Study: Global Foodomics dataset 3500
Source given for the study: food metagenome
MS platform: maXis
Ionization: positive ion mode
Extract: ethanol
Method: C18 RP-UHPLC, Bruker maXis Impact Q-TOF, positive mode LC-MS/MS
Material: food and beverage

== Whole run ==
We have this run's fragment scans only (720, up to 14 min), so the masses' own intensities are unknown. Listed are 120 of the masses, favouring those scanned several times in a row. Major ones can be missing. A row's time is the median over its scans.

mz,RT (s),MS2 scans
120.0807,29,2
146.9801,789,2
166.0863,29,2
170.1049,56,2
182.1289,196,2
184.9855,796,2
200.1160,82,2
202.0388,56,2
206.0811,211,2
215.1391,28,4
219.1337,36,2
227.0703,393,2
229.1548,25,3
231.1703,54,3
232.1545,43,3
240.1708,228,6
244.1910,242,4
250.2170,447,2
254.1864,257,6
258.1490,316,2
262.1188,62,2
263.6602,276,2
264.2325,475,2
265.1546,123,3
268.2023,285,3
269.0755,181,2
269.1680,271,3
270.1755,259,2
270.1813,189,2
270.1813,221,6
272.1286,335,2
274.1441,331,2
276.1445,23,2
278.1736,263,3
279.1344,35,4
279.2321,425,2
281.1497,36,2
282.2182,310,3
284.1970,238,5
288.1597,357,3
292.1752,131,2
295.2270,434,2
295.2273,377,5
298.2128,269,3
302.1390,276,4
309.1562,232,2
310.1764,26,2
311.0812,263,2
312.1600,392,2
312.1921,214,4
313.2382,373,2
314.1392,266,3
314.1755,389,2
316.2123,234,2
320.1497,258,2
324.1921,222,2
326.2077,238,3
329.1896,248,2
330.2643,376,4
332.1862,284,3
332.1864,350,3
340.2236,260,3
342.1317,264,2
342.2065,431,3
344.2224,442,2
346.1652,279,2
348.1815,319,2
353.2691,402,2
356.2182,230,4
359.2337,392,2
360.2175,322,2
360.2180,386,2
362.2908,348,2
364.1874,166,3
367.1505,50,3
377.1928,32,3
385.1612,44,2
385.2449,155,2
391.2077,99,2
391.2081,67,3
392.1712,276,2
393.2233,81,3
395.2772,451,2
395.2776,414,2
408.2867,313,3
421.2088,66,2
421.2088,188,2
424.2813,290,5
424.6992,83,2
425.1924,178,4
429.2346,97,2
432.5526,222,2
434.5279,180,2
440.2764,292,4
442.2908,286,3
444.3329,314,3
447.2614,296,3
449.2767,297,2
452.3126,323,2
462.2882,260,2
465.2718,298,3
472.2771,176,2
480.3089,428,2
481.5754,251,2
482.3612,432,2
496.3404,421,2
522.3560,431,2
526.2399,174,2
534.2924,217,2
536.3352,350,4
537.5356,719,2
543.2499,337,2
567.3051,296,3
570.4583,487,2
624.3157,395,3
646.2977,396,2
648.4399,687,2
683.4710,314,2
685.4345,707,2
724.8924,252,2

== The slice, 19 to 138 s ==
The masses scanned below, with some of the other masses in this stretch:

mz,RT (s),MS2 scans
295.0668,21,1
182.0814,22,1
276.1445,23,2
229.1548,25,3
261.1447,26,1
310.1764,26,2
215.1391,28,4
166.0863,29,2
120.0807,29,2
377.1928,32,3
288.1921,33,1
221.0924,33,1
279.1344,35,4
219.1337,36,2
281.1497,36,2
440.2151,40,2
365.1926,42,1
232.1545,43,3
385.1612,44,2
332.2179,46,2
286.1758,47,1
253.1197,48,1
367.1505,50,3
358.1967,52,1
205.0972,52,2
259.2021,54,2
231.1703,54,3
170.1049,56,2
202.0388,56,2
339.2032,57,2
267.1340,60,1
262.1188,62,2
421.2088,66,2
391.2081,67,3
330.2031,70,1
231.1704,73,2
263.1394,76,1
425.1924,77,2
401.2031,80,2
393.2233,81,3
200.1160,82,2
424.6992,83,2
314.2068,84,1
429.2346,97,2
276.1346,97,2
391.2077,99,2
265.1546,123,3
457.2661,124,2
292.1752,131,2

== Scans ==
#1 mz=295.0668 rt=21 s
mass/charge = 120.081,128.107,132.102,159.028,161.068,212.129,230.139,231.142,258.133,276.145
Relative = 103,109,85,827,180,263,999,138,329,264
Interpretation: Best ion formula, uncertain: C10H8N8NaO2+. This ion alone may not settle the call. Some main peaks are unassigned, so the spectrum may be mixed.

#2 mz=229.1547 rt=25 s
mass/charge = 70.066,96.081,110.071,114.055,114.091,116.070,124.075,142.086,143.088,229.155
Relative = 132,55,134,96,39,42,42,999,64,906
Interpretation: [M]+ of C11H21N2O3; best candidate, uncertain: Tmap, CC(C(=O)N1CCCC1C(=O)[O-])[N+](C)(C)C.
Possible structures (probability): Tmap, CC(C(=O)N1CCCC1C(=O)[O-])[N+](C)(C)C as [M]+ 0.68; C[N+](C)(C)CCC(=O)N1CCCC1C(=O)O as [M]+ (in silico) 0.03; other 0.29
Assigned peaks: 70.066 = C4H8N+ (loss of C7H13NO3); 96.081 = C6H10N+ (loss of C5H11NO3); 114.055 = C5H8NO2+ (loss of C6H13NO); 116.070 = C5H10NO2+ (loss of C6H11NO); 124.075 = C7H10NO+ (loss of C4H11NO2); 142.086 = C7H12NO2+ (loss of C4H9NO); 229.155 = C11H21N2O3+ (precursor)

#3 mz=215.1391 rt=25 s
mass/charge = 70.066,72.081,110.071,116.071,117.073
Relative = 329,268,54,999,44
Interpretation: [M+H]+ of C10H18N2O3; probably Valylproline, CC(C)C(N)C(=O)N1CCCC1C(=O)O or a near isomer. Class: Carboxylic acids and derivatives.
Assigned peaks: 72.081 = C4H10N+ (loss of C6H9NO3); 116.071 = C5H10NO2+ (loss of C5H9NO)

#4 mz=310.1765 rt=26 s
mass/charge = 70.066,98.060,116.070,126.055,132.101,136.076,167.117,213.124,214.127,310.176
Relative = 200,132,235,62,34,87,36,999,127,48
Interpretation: [M+H]+ of C15H23N3O4; probably Pro-Pro-Pro, O=C(O)C1CCCN1C(=O)C1CCCN1C(=O)C1CCCN1 or a near isomer. Class: Polypeptides.
Assigned peaks: 70.066 = C4H8N+; 98.060 = C5H8NO+; 116.070 = C5H10NO2+ (loss of C10H14N2O2); 126.055 = C6H8NO2+ (loss of C9H16N2O2); 136.076 = C8H10NO+ (loss of C7H14N2O3); 213.124 = C10H17N2O3+ (loss of C5H7NO); 310.176 = C15H24N3O4+ (precursor)

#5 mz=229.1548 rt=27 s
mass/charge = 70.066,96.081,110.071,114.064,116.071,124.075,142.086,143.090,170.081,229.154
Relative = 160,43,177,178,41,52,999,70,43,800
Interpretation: Likely Tmap, CC(C(=O)N1CCCC1C(=O)[O-])[N+](C)(C)C (C11H21N2O3, [M]+).
Possible structures for C11H20N2O3 [M]+ (probability): Tmap, CC(C(=O)N1CCCC1C(=O)[O-])[N+](C)(C)C 0.76; other 0.24
Assigned peaks: 70.066 = C4H8N+ pyrrolinium (proline/pyrrolidine immonium); 96.081 = C6H10N+ (loss of C5H11NO3); 124.075 = C7H10NO+ (loss of C4H11NO2); 142.086 = C7H12NO2+ (loss of C4H9NO); 170.081 = C8H12NO3+ (loss of C3H9N); 229.154 = C11H21N2O3+ (precursor)

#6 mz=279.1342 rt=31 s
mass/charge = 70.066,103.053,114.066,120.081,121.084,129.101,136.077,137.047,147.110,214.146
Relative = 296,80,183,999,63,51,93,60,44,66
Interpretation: [M+H]+ of C14H18N2O4; a weak lead is tyrosyl-proline, NC(Cc1ccc(O)cc1)C(=O)N1CCCC1C(=O)O or something close to it. Class: Carboxylic acids and derivatives. This scan alone may not settle the call.
Assigned peaks: 120.081 = C8H10N+ (loss of C6H9NO4); 129.101 = C6H13N2O+ (loss of C8H6O3)

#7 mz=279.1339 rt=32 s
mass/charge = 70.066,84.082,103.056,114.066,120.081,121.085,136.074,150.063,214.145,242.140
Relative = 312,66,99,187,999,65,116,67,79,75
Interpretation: [M+H]+ of C14H18N2O4; a weak lead is tyrosyl-proline, NC(Cc1ccc(O)cc1)C(=O)N1CCCC1C(=O)O or something close to it. Class: Carboxylic acids and derivatives. This scan alone may not settle the call.
Assigned peaks: 70.066 = C4H8N+; 120.081 = C8H10N+ (loss of C6H9NO4)

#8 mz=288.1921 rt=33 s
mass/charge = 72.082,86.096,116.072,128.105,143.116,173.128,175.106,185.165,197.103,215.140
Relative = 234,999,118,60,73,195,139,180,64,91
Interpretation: Likely formula C13H25N3O4 ([M+H]+, ion C13H26N3O4+).
Assigned peaks: 86.096 = C5H12N+; 173.128 = C8H17N2O2+ (loss of C5H9NO2); 185.165 = C10H21N2O+ (loss of C3H5NO3)

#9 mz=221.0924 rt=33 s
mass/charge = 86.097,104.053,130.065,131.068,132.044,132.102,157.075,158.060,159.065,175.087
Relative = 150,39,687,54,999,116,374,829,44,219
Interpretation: Likely formula C11H12N2O3 ([M+H]+, ion C11H13N2O3+). Class: Indoles and derivatives.
Possible structures for C11H12N2O3 [M+H]+ (probability): Oxindolylalanine, NC(CC1C(=O)Nc2ccccc21)C(=O)O 0.39; 2-amino-3-(3-hydroxyindol-3-yl)propanoic acid, NC(CC1(O)C=Nc2ccccc21)C(=O)O 0.05; 2-(3-amino-2-oxo-3,4-dihydro-1H-quinolin-4-yl)acetic acid, NC1C(=O)Nc2ccccc2C1CC(=O)O 0.04; NC1CC2(O)C(O)c3ccccc3N2C1=O (in silico) 0.03; other 0.49
Assigned peaks: 130.065 = C9H8N+ (loss of C2H5NO3); 132.044 = C8H6NO+ (loss of C3H7NO2); 157.075 = C10H9N2+ (loss of CH2O2 + H2O); 158.060 = C10H8NO+ (loss of CH5NO2); 175.087 = C10H11N2O+ (loss of CH2O2)

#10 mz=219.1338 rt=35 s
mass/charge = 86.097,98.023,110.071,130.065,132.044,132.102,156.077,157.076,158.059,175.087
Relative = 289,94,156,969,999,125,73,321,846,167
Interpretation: Ion formula C9H19N2O4+; adduct and structure open. Some main peaks are unassigned, so the spectrum may be mixed.

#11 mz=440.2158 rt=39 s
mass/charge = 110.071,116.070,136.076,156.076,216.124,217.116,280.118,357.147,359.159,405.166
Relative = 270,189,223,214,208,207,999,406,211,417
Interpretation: Small ions: 136.076 C8H10NO+, 116.070 C5H10NO2+, 110.071 C5H8N3+. Formula: undetermined. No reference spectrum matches.

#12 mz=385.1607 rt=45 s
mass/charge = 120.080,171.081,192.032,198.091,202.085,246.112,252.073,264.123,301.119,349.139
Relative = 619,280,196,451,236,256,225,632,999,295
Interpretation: Likely formula C17H24N2O8 ([M+H]+, ion C17H25N2O8+). Class: Carboxylic acids and derivatives.
Possible structures for C17H24N2O8 [M+H]+ (probability): O=C(O)CNC(=O)C(Cc1ccccc1)NCC(=O)C(O)C(O)C(O)CO (in silico) 0.09; O=C(O)CNC(=O)C(Cc1ccccc1)NCC1(O)OC(CO)C(O)C1O (in silico) 0.06; other 0.85
Assigned peaks: 120.080 = C8H10N+; 171.081 = C12H11O+; 198.091 = C13H12NO+; 246.112 = C14H16NO3+ (loss of C3H9NO5); 264.123 = C14H18NO4+ (loss of C3H7NO4); 301.119 = C16H17N2O4+; 349.139 = C17H21N2O6+ (loss of 2 H2O)

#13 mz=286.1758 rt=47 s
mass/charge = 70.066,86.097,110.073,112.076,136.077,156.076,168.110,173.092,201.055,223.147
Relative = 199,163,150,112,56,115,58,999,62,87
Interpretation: Likely formula C13H23N3O4 ([M+H]+, ion C13H24N3O4+). Class: Carboxylic acids and derivatives.
Possible structures for C13H23N3O4 [M+H]+ (probability): Ile-Pro-Gly, CCC(C)C(N)C(=O)N1CCCC1C(=O)NCC(=O)O 0.08; Leu-Pro-Gly, CC(C)CC(N)C(=O)N1CCCC1C(=O)NCC(=O)O 0.04; other 0.88
Assigned peaks: 70.066 = C4H8N+; 86.097 = C5H12N+; 112.076 = C6H10NO+ (loss of C7H14N2O3); 156.076 = C6H10N3O2+ (loss of C7H14O2); 173.092 = C7H13N2O3+ (loss of C6H11NO)

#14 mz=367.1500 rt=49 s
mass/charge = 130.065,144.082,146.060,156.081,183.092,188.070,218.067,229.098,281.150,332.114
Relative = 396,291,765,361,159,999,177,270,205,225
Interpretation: [M+H]+ of C17H22N2O7; best candidate, uncertain: 1-beta-D-Glucopyranosyl-L-tryptophan, NC(Cc1cn(C2OC(CO)C(O)C(O)C2O)c2ccccc12)C(=O)O. Class: Nucleoside and nucleotide analogues.
Possible structures for C17H22N2O7 [M+H]+ (probability): 1-beta-D-Glucopyranosyl-L-tryptophan, NC(Cc1cn(C2OC(CO)C(O)C(O)C2O)c2ccccc12)C(=O)O 0.69; Tryptophan 2-C-mannoside, NC(Cc1c(C2OC(CO)C(O)C(O)C2O)[nH]c2ccccc12)C(=O)O 0.09; other 0.22
Assigned peaks: 130.065 = C9H8N+; 146.060 = C9H8NO+; 156.081 = C11H10N+; 183.092 = C12H11N2+ (loss of C5H12O7); 188.070 = C11H10NO2+ (loss of C6H13NO5); 281.150 = C14H21N2O4+ (loss of C3H2O3)

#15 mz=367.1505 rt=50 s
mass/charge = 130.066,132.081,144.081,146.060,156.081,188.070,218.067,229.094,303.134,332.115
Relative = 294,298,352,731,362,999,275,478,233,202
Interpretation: [M+H]+ of C17H22N2O7; best candidate, uncertain: 1-beta-D-Glucopyranosyl-L-tryptophan, NC(Cc1cn(C2OC(CO)C(O)C(O)C2O)c2ccccc12)C(=O)O. Class: Nucleoside and nucleotide analogues.
Possible structures for C17H22N2O7 [M+H]+ (probability): 1-beta-D-Glucopyranosyl-L-tryptophan, NC(Cc1cn(C2OC(CO)C(O)C(O)C2O)c2ccccc12)C(=O)O 0.70; Tryptophan 2-C-mannoside, NC(Cc1c(C2OC(CO)C(O)C(O)C2O)[nH]c2ccccc12)C(=O)O 0.09; other 0.21
Assigned peaks: 130.066 = C9H8N+; 132.081 = C9H10N+; 144.081 = C10H10N+; 146.060 = C9H8NO+; 156.081 = C11H10N+; 188.070 = C11H10NO2+ (loss of C6H13NO5); 229.094 = C10H15NO5+•; 303.134 = C16H19N2O4+ (loss of CH2O2 + H2O)

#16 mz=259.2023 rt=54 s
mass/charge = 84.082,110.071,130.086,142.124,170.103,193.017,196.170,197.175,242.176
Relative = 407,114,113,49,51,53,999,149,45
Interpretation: Small ions: 130.086 C6H12NO2+. Formula: undetermined. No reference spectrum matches.

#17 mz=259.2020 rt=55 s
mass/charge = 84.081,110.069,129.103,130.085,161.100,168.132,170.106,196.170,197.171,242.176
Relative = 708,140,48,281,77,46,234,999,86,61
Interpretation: Formula candidates: C13H27N2O3+, score 0.78. If right, neutral C13H26N2O3, [M+H]+. Under C13H27N2O3+: assigned ions: 196.170 C12H22NO+, 129.103 C6H13N2O+, 84.081 C5H10N+. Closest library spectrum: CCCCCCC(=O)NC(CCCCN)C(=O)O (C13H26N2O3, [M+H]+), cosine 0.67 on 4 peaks; too weak to name it.

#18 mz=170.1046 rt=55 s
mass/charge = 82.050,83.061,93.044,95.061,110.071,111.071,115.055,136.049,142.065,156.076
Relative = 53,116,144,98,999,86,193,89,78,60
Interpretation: Small ions: 110.071 C5H8N3+, 95.061 C5H7N2+, 93.044 C5H5N2+, 83.061 C4H7N2+. Formula: undetermined. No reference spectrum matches.

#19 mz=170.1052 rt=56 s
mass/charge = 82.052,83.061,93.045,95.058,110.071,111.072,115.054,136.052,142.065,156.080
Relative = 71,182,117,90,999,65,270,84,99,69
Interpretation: Small ions: 110.071 C5H8N3+, 93.045 C5H5N2+, 83.061 C4H7N2+. Formula: undetermined. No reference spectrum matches.

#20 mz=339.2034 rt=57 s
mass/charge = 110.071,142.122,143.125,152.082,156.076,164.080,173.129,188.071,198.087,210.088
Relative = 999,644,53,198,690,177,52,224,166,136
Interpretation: Level 3: related to the [M+H]+ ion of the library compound, CCC=CCCCNCCC(=O)NC(Cc1cnc[nH]1)C(=O)O, with +O (+15.9949 Da). So [M+H]+ of C16H26N4O4. The formula is firmer than the structure.
Assigned peaks: 110.071 = C5H8N3+; 142.122 = C8H16NO+ (loss of C8H11N3O3); 152.082 = C7H10N3O+ (loss of C9H17NO3); 156.076 = C6H10N3O2+ (loss of C10H17NO2); 198.087 = C8H12N3O3+ (loss of C8H15NO); 210.088 = C9H12N3O3+ (loss of C7H15NO)

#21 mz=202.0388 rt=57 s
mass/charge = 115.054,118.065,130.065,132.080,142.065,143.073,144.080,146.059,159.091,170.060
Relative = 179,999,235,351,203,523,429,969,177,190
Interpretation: Formula: undetermined. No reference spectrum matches.

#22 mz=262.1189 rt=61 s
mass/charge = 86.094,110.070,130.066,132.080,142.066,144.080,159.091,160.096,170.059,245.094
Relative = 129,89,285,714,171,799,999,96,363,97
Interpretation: [M+H]+ of C13H15N3O3; probably Trp-gly, NC(Cc1c[nH]c2ccccc12)C(=O)NCC(=O)O or a near isomer. Class: Carboxylic acids and derivatives.
Assigned peaks: 110.070 = C5H8N3+ (loss of C8H8O3); 130.066 = C9H8N+ (loss of C4H8N2O3); 132.080 = C9H10N+ (loss of C4H6N2O3); 144.080 = C10H10N+ (loss of C3H6N2O3); 159.091 = C10H11N2+ (loss of C3H5NO3)

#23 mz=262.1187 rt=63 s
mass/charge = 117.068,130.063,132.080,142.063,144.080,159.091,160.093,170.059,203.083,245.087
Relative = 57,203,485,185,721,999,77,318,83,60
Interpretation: [M+H]+ of C13H15N3O3; probably Trp-gly, NC(Cc1c[nH]c2ccccc12)C(=O)NCC(=O)O or a near isomer. Class: Carboxylic acids and derivatives. This scan alone may not settle the call.
Assigned peaks: 132.080 = C9H10N+ (loss of C4H6N2O3); 144.080 = C10H10N+ (loss of C3H6N2O3); 159.091 = C10H11N2+ (loss of C3H5NO3)

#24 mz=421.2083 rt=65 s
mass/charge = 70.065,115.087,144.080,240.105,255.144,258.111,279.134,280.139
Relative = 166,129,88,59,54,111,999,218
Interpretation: Likely formula C20H28N4O6 ([M+H]+, ion C20H29N4O6+).
Assigned peaks: 70.065 = C4H8N+; 115.087 = C5H11N2O+; 144.080 = C10H10N+; 255.144 = C11H19N4O3+ (loss of C9H10O3); 258.111 = C13H14N4O2+•; 279.134 = C14H19N2O4+ (loss of C6H10N2O2)

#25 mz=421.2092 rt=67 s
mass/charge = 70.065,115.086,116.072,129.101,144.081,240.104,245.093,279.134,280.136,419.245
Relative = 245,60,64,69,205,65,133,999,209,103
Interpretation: Likely formula C20H28N4O6 ([M+H]+, ion C20H29N4O6+).
Assigned peaks: 70.065 = C4H8N+; 115.086 = C5H11N2O+; 144.081 = C10H10N+; 279.134 = C14H19N2O4+ (loss of C6H10N2O2)

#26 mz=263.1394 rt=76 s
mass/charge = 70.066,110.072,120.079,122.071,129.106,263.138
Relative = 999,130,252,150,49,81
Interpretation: Likely formula C14H18N2O3 ([M+H]+, ion C14H19N2O3+). Class: Carboxylic acids and derivatives.
Possible structures for C14H18N2O3 [M+H]+ (probability): Prolylyphenylalanine, O=C(O)C(Cc1ccccc1)NC(=O)C1CCCN1 0.23; other 0.77
Assigned peaks: 70.066 = C4H8N+ (loss of C10H11NO3); 263.138 = C14H19N2O3+ (precursor)

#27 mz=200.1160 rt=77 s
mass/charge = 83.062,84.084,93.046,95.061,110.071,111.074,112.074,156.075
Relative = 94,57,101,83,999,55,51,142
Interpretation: Small ions: 110.071 C5H8N3+, 95.061 C5H7N2+. Formula: undetermined. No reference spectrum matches.

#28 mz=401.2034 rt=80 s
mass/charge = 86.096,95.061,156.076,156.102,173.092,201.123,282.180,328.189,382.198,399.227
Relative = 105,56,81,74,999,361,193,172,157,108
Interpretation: Likely formula C17H28N4O7 ([M+H]+, ion C17H29N4O7+).
Possible structures for C17H28N4O7 [M+H]+ (probability): CCC(C)C(NC(=O)C(N)CC(=O)O)C(=O)N1CCCC1C(=O)NCC(=O)O (in silico) 0.05; CC(C)CC(NC(=O)C(N)CC(=O)O)C(=O)N1CCCC1C(=O)NCC(=O)O (in silico) 0.05; other 0.90
Assigned peaks: 86.096 = C5H12N+; 95.061 = C5H7N2+; 156.076 = C6H10N3O2+; 156.102 = C8H14NO2+; 173.092 = C7H13N2O3+; 201.123 = C9H17N2O3+; 282.180 = C14H24N3O3+ (loss of C3H5NO4)

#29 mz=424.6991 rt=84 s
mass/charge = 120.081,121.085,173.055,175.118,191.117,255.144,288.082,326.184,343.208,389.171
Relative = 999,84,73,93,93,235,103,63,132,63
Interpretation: Small ions: 173.055 C6H9N2O4+, 120.081 C8H10N+. Formula: undetermined. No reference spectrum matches.

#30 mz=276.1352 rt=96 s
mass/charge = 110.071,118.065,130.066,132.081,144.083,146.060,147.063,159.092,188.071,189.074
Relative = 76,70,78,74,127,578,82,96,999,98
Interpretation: [M+H]+ of C14H17N3O3; probably Alanyl-tryptophan, CC(N)C(=O)NC(Cc1c[nH]c2ccccc12)C(=O)O or a near isomer. Class: Carboxylic acids and derivatives.
Assigned peaks: 110.071 = C5H8N3+ (loss of C9H10O3); 118.065 = C8H8N+ (loss of C6H10N2O3); 130.066 = C9H8N+ (loss of C5H10N2O3); 132.081 = C9H10N+ (loss of C5H8N2O3); 146.060 = C9H8NO+ (loss of C5H10N2O2); 159.092 = C10H11N2+ (loss of C4H7NO3); 188.071 = C11H10NO2+ (loss of C3H8N2O)

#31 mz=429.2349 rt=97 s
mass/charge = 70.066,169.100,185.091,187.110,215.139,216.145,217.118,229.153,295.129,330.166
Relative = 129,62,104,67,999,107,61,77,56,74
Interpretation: Likely formula C19H32N4O7 ([M+H]+, ion C19H33N4O7+). Class: Polypeptides.
Possible structures for C19H32N4O7 [M+H]+ (probability): CC(C)C(N)C(=O)NC(CC(=O)O)C(=O)N1CCCC1C(=O)NC(C(=O)O)C(C)C (in silico) 0.16; other 0.84
Assigned peaks: 70.066 = C4H8N+; 185.091 = C8H13N2O3+; 215.139 = C10H19N2O3+; 217.118 = C9H17N2O4+; 295.129 = C14H19N2O5+ (loss of C5H14N2O2); 330.166 = C14H24N3O6+ (loss of C5H9NO)

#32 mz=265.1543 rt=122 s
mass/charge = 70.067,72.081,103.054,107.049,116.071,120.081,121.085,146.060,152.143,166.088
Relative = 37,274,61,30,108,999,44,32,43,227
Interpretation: Likely formula C14H20N2O3 ([M+H]+, ion C14H21N2O3+). Class: Carboxylic acids and derivatives.
Possible structures for C14H20N2O3 [M+H]+ (probability): Valylphenylalanine, CC(C)C(N)C(=O)NC(Cc1ccccc1)C(=O)O 0.10; other 0.90
Assigned peaks: 72.081 = C4H10N+ (loss of C10H11NO3); 103.054 = C8H7+ (loss of C6H14N2O3); 116.071 = C5H10NO2+ (loss of C9H11NO); 120.081 = C8H10N+ (loss of C6H11NO3); 152.143 = C10H18N+ (loss of C4H3NO3)

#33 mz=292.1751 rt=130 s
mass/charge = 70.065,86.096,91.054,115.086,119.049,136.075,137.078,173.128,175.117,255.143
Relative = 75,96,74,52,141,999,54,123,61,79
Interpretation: Small ions: 173.128 C8H17N2O2+, 115.086 C5H11N2O+, 91.054 C7H7+, 86.096 C5H12N+, 70.065 C4H8N+. Formula candidates: C13H26NO6+, score 0.40. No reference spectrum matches.

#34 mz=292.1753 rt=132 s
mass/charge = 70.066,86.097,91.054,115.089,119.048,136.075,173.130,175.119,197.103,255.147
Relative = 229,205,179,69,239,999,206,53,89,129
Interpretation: Small ions: 91.054 C7H7+, 86.097 C5H12N+. Formula candidates: C13H26NO6+, score 0.20. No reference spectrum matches.

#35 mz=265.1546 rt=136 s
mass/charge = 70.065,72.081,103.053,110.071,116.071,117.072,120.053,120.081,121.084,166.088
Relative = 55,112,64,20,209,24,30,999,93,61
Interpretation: Likely formula C14H20N2O3 ([M+H]+, ion C14H21N2O3+). Class: Carboxylic acids and derivatives.
Possible structures for C14H20N2O3 [M+H]+ (probability): Valylphenylalanine, CC(C)C(N)C(=O)NC(Cc1ccccc1)C(=O)O 0.10; other 0.90
Assigned peaks: 70.065 = C4H8N+ (loss of C10H13NO3); 72.081 = C4H10N+ (loss of C10H11NO3); 116.071 = C5H10NO2+ (loss of C9H11NO); 120.081 = C8H10N+ (loss of C6H11NO3)

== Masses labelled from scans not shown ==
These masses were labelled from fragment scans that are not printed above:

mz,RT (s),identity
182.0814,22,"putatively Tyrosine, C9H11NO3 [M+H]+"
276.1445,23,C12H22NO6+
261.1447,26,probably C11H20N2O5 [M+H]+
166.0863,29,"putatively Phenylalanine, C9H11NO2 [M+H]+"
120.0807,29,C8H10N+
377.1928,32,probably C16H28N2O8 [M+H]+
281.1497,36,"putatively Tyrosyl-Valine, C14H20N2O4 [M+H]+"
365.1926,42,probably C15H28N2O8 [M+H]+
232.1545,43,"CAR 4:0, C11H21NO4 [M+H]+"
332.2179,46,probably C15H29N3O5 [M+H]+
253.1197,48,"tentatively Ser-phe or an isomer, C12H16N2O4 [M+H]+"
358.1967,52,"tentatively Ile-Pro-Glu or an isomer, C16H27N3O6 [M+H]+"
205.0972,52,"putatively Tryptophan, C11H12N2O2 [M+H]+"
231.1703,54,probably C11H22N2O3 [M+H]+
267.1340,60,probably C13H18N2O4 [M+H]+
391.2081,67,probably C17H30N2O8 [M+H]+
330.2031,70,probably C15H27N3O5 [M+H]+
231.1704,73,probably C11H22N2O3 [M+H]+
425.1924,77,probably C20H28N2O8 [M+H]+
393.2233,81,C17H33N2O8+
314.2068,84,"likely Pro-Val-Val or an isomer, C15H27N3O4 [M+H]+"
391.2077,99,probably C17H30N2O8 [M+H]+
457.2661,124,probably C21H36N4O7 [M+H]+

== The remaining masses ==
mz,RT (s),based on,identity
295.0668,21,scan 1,tentatively C10H8N8NaO2+ (the spectrum may be mixed)
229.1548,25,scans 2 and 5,"likely Tmap, C11H21N2O3 [M]+"
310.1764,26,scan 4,"likely Pro-Pro-Pro or an isomer, C15H23N3O4 [M+H]+"
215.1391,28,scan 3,"likely Valylproline or an isomer, C10H18N2O3 [M+H]+"
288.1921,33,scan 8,probably C13H25N3O4 [M+H]+
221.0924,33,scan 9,probably C11H12N2O3 [M+H]+
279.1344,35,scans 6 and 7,"tentatively tyrosyl-proline or an isomer, C14H18N2O4 [M+H]+"
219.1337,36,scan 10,probably C9H19N2O4+ (the spectrum may be mixed)
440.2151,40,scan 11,unlabelled
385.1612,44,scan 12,probably C17H24N2O8 [M+H]+
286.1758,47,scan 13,probably C13H23N3O4 [M+H]+
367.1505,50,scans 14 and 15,"tentatively 1-beta-D-Glucopyranosyl-L-tryptophan, C17H22N2O7 [M+H]+"
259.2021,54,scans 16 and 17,unlabelled
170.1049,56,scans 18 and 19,unlabelled
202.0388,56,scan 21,unlabelled
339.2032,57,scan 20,probably C16H26N4O4 [M+H]+
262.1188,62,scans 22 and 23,"likely Trp-gly or an isomer, C13H15N3O3 [M+H]+"
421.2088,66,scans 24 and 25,probably C20H28N4O6 [M+H]+
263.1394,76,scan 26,probably C14H18N2O3 [M+H]+
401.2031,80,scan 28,probably C17H28N4O7 [M+H]+
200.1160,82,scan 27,unlabelled
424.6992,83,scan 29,unlabelled
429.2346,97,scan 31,probably C19H32N4O7 [M+H]+
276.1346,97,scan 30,"likely Alanyl-tryptophan or an isomer, C14H17N3O3 [M+H]+"
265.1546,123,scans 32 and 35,probably C14H20N2O3 [M+H]+
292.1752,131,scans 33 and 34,unlabelled